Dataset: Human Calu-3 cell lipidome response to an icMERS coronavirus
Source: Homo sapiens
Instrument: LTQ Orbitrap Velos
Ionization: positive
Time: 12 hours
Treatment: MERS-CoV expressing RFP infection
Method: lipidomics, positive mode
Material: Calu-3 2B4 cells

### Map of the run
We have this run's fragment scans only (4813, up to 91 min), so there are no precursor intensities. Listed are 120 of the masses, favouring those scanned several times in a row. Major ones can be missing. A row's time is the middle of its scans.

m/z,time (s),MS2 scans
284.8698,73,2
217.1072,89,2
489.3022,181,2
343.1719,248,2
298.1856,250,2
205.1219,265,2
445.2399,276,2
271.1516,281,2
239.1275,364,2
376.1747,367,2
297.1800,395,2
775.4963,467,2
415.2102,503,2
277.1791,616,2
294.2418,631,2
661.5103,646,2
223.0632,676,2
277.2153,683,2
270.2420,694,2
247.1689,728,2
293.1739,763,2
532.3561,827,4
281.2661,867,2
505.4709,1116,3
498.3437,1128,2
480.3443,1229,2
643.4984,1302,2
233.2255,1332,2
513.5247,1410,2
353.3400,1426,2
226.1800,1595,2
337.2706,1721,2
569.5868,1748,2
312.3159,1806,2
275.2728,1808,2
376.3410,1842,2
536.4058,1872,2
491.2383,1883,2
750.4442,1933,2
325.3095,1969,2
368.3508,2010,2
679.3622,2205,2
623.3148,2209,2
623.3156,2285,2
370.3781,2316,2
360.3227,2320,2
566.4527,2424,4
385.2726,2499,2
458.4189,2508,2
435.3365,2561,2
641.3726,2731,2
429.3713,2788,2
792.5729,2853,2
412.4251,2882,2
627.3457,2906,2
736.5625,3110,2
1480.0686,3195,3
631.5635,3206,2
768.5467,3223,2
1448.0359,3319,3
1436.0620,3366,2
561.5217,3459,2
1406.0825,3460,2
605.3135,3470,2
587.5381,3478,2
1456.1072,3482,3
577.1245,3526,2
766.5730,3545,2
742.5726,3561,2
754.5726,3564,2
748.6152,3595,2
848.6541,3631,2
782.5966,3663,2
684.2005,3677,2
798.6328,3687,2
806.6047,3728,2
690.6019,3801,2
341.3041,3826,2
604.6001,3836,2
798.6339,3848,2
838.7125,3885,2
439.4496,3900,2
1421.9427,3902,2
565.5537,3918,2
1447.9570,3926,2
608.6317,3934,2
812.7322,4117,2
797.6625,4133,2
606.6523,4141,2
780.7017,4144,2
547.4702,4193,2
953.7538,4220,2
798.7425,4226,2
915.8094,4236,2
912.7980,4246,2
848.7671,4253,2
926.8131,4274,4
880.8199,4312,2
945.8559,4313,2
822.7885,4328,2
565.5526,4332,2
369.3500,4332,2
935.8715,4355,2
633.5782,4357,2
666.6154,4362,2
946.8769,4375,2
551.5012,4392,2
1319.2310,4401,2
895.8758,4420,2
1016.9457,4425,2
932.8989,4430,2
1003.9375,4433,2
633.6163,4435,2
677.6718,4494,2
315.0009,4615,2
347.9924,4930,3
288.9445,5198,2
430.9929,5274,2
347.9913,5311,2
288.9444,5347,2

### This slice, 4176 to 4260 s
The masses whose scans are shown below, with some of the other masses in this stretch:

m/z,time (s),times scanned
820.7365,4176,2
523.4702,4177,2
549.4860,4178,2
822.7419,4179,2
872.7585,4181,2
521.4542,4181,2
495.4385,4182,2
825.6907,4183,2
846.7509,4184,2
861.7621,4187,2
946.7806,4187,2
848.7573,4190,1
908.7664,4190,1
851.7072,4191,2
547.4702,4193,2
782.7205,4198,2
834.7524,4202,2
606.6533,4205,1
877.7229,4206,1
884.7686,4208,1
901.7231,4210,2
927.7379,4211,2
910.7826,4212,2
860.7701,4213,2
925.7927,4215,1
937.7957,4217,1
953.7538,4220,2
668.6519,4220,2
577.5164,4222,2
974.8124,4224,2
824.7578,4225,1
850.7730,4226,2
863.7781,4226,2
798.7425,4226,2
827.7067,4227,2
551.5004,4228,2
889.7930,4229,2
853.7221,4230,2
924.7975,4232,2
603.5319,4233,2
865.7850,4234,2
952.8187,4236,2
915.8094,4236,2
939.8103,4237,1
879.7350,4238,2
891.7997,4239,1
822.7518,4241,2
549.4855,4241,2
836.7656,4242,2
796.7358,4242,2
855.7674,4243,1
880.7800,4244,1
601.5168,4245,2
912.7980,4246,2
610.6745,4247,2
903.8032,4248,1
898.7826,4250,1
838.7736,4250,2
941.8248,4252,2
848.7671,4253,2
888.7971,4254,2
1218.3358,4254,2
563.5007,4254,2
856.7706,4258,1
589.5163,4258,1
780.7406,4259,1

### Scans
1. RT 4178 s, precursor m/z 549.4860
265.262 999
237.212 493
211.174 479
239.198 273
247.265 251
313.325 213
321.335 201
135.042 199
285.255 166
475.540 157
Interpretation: The ion is C35H65O4+. A better scan would help confirm this. Some main peaks are unassigned, so the spectrum may be mixed.

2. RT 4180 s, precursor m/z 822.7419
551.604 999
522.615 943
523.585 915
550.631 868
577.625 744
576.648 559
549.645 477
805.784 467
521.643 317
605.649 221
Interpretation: Best ion formula, uncertain: C51H98NO6+. The selected precursor is its M+2 isotope peak.

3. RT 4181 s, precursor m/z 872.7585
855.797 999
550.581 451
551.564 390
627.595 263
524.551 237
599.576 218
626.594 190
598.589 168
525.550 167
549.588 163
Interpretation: Best ion formula, uncertain: C55H100NO6+. The selected precursor is its M+2 isotope peak.

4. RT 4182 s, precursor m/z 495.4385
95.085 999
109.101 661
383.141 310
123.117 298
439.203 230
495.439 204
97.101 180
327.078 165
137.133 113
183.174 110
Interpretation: Best ion formula, uncertain: C31H59O4+.
Assigned peaks:
  m/z 495.439 precursor
  m/z 183.174 C12H23O+
  m/z 137.133 C10H17+
  m/z 123.117 C9H15+
  m/z 109.101 C8H13+
  m/z 97.101 C7H13+
  m/z 95.085 C7H11+

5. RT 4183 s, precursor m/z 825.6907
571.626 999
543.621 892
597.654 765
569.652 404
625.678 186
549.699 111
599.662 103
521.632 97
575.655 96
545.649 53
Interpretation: The ion is C51H94NaO6+. A better scan would help confirm this.

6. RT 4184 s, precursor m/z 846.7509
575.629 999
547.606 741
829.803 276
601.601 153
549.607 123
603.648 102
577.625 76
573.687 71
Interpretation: Best ion formula, uncertain: C53H100NO6+. A better scan would help confirm this.

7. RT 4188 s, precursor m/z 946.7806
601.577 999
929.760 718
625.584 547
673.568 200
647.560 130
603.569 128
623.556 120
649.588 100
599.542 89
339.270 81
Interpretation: Best ion formula, uncertain: C61H104NO6+.
Assigned peaks:
  m/z 929.760 C61H101O6+ loss of NH3
  m/z 647.560 C41H75O5+
  m/z 623.556 C46H71+
  m/z 603.569 C40H75O3+
  m/z 601.577 C37H77O5+
  m/z 599.542 C40H71O3+
  m/z 339.270 C24H35O+

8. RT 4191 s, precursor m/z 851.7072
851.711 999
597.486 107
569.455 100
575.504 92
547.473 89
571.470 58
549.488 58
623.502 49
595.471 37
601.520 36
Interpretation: C53H96NaO6+; most likely C53H96O6 as [M+Na]+. No structure assigned.
Assigned peaks:
  m/z 851.711 precursor
  m/z 623.502 C39H68NaO4+
  m/z 595.471 C37H64NaO4+

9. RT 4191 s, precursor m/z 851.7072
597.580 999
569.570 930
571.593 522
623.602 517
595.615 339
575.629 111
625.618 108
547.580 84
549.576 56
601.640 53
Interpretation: The ion is C53H96NaO6+. A better scan would help confirm this.

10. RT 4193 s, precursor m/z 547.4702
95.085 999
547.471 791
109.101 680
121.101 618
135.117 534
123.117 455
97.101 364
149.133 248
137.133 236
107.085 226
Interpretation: The ion is C35H63O4+.
Assigned peaks:
  m/z 547.471 precursor
  m/z 149.133 C11H17+
  m/z 137.133 C10H17+
  m/z 135.117 C10H15+
  m/z 123.117 C9H15+
  m/z 121.101 C9H13+
  m/z 109.101 C8H13+
  m/z 107.085 C8H11+
  m/z 97.101 C7H13+
  m/z 95.085 C7H11+

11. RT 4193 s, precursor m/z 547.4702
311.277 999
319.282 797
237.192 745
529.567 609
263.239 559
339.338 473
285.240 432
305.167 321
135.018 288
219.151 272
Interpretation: The ion is C35H63O4+. A better scan would help confirm this. Some main peaks are unassigned, so the spectrum may be mixed.

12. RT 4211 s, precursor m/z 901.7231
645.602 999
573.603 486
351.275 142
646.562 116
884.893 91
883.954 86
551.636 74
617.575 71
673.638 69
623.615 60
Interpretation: Best ion formula, uncertain: C57H98NaO6+.
Assigned peaks:
  m/z 645.602 C39H81O6+
  m/z 623.615 C44H79O+
  m/z 617.575 C37H77O6+
  m/z 351.275 C18H39O6+

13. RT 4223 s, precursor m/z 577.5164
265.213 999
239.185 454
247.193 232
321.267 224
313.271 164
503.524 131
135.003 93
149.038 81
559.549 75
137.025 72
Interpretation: Best ion formula, uncertain: C37H69O4+. A better scan would help confirm this.

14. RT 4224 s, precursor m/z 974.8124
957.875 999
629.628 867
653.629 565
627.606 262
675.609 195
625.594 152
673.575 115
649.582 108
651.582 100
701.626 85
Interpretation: Best ion formula, uncertain: C63H108NO6+.

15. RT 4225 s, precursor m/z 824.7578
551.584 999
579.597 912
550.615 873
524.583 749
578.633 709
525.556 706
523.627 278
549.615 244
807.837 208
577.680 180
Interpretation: Best ion formula, uncertain: C51H100NO6+. The selected precursor is its M+2 isotope peak.

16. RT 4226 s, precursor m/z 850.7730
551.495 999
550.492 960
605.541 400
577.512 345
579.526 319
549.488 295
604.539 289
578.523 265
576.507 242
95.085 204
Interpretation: Best ion formula, uncertain: C53H102NO6+. The selected precursor is its M+2 isotope peak.

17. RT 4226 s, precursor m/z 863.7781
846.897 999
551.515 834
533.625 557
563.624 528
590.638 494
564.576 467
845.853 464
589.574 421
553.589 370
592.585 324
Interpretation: Best ion formula, uncertain: C53H103N2O6+. Another ion of the same compound would help confirm this.

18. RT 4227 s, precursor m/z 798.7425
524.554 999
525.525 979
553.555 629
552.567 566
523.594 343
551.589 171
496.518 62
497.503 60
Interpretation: Best ion formula, uncertain: C49H98NO6+.

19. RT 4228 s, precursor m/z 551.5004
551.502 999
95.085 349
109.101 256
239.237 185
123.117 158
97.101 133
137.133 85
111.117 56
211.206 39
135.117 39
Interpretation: Best ion formula, uncertain: C35H67O4+. A better scan would help confirm this.
Assigned peaks:
  m/z 551.502 precursor
  m/z 239.237 C16H31O+
  m/z 211.206 C14H27O+
  m/z 137.133 C10H17+
  m/z 135.117 C10H15+
  m/z 123.117 C9H15+
  m/z 111.117 C8H15+
  m/z 109.101 C8H13+
  m/z 97.101 C7H13+
  m/z 95.085 C7H11+

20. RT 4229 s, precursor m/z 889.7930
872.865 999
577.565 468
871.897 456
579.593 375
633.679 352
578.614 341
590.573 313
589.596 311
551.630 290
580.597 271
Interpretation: Best ion formula, uncertain: C55H105N2O6+. Another ion of the same compound would help confirm this.

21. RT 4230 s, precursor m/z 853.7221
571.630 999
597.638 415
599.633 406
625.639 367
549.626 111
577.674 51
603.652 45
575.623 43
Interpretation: The ion is C53H98NaO6+. A better scan would help confirm this.

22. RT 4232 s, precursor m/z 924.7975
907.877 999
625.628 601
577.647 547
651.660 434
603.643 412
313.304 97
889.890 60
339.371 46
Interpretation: Best ion formula, uncertain: C59H106NO6+.

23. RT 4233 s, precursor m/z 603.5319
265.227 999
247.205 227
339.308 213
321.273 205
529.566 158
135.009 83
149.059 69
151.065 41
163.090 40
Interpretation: The ion is C39H71O4+. A better scan would help confirm this. Some main peaks are unassigned, so the spectrum may be mixed.

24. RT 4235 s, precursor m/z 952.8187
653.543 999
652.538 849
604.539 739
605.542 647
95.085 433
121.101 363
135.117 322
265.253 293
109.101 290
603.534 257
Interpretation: The ion is C61H108NO6+. The selected precursor is its M+2 isotope peak.

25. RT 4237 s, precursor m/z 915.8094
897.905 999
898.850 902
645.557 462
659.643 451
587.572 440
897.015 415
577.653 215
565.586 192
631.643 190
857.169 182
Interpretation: Best ion formula, uncertain: C57H107N2O6+. Another ion of the same compound would help confirm this.

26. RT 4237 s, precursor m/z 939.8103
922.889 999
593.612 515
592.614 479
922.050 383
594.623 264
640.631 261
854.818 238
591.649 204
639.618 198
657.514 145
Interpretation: Best ion formula, uncertain: C59H107N2O6+. Another ion of the same compound would help confirm this.

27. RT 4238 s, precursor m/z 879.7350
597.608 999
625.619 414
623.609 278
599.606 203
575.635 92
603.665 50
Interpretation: The ion is C55H100NaO6+. A better scan would help confirm this.

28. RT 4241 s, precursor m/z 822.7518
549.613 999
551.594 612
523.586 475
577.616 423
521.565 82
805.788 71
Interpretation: Best ion formula, uncertain: C51H100NO6+.

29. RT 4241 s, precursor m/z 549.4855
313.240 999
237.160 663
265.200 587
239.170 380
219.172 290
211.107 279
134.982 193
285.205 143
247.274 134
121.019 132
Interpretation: The ion is C35H65O4+. A better scan would help confirm this. Some main peaks are unassigned, so the spectrum may be mixed.

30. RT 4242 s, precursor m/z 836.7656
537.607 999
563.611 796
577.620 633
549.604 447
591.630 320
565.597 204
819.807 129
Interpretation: Best ion formula, uncertain: C52H102NO6+. A better scan would help confirm this.

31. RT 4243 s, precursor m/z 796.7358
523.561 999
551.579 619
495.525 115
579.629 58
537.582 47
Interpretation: Best ion formula, uncertain: C49H98NO6+.

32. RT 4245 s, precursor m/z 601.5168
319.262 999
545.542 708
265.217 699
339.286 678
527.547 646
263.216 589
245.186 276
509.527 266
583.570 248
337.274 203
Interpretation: Best ion formula, uncertain: C39H69O4+.

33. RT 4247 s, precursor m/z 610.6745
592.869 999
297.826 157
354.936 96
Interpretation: Reads as inorganic or metal-containing ion.

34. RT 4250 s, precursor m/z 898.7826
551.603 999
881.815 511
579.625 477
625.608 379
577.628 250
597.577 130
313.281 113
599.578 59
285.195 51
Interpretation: Best ion formula, uncertain: C57H104NO6+.

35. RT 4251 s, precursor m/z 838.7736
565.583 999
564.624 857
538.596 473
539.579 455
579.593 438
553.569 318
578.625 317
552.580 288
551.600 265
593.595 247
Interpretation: Best ion formula, uncertain: C52H102NO6+. The selected precursor is its M+2 isotope peak.

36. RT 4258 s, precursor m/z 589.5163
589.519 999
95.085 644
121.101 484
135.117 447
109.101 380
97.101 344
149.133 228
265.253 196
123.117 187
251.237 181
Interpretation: C38H69O4+; most likely C38H70O5 as [M+H-H2O]+. No structure assigned. Class: Glycerolipids.
Assigned peaks:
  m/z 589.519 precursor
  m/z 265.253 C18H33O+
  m/z 251.237 C17H31O+
  m/z 149.133 C11H17+
  m/z 135.117 C10H15+
  m/z 123.117 C9H15+
  m/z 121.101 C9H13+
  m/z 109.101 C8H13+
  m/z 97.101 C7H13+
  m/z 95.085 C7H11+

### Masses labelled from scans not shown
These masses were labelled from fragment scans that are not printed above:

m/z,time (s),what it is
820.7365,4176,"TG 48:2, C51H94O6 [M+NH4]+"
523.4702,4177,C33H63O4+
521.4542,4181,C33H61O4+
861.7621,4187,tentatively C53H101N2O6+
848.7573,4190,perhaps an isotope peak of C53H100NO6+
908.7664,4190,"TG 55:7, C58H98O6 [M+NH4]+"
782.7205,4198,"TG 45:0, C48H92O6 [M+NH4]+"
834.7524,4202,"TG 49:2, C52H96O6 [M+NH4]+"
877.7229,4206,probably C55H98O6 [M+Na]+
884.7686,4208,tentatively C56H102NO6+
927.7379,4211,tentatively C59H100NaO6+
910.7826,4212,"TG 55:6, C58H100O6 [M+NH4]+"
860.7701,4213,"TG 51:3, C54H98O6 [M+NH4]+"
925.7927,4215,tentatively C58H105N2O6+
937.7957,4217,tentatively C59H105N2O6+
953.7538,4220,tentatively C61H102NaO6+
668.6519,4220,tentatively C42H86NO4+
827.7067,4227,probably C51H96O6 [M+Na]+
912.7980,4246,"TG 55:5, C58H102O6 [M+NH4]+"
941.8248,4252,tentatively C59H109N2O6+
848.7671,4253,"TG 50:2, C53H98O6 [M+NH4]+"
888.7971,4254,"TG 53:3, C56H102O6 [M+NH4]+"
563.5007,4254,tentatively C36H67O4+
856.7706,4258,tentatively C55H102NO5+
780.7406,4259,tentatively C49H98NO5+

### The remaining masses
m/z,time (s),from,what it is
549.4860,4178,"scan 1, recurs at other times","probably C35H65O4+ (the spectrum may be mixed) (perhaps background, or a peak's tail)"
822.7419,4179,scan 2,perhaps an isotope peak of C51H98NO6+
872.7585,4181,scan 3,perhaps an isotope peak of C55H100NO6+
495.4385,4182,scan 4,tentatively C31H59O4+
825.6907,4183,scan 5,probably C51H94NaO6+
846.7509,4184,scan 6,tentatively C53H100NO6+
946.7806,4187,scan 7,tentatively C61H104NO6+
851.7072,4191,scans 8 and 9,probably C53H96O6 [M+Na]+
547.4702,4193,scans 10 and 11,C35H63O4+
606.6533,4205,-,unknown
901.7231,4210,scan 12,tentatively C57H98NaO6+
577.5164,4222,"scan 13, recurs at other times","tentatively C37H69O4+ (perhaps background, or a peak's tail)"
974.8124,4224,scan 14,tentatively C63H108NO6+
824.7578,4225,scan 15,perhaps an isotope peak of C51H100NO6+
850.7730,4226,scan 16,perhaps an isotope peak of C53H102NO6+
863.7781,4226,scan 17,tentatively C53H103N2O6+
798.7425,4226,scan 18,perhaps an isotope peak of C49H98NO6+
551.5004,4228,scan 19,tentatively C35H67O4+
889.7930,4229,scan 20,tentatively C55H105N2O6+
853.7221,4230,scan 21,probably C53H98NaO6+
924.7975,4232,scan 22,tentatively C59H106NO6+
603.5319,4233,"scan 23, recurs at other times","probably C39H71O4+ (the spectrum may be mixed) (perhaps background, or a peak's tail)"
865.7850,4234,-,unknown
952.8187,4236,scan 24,perhaps an isotope peak of C61H108NO6+
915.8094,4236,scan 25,tentatively C57H107N2O6+
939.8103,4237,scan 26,tentatively C59H107N2O6+
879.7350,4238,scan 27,probably C55H100NaO6+
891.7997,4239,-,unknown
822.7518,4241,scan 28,tentatively C51H100NO6+
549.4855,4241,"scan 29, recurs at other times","probably C35H65O4+ (the spectrum may be mixed) (perhaps background, or a peak's tail)"
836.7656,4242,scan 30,tentatively C52H102NO6+
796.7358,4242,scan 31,tentatively C49H98NO6+
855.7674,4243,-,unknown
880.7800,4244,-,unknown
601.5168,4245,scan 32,tentatively C39H69O4+
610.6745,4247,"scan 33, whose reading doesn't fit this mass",unknown
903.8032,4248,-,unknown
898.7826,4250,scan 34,tentatively C57H104NO6+
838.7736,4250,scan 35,perhaps an isotope peak of C52H102NO6+
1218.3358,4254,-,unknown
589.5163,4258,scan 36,probably C38H70O5 [M+H-H2O]+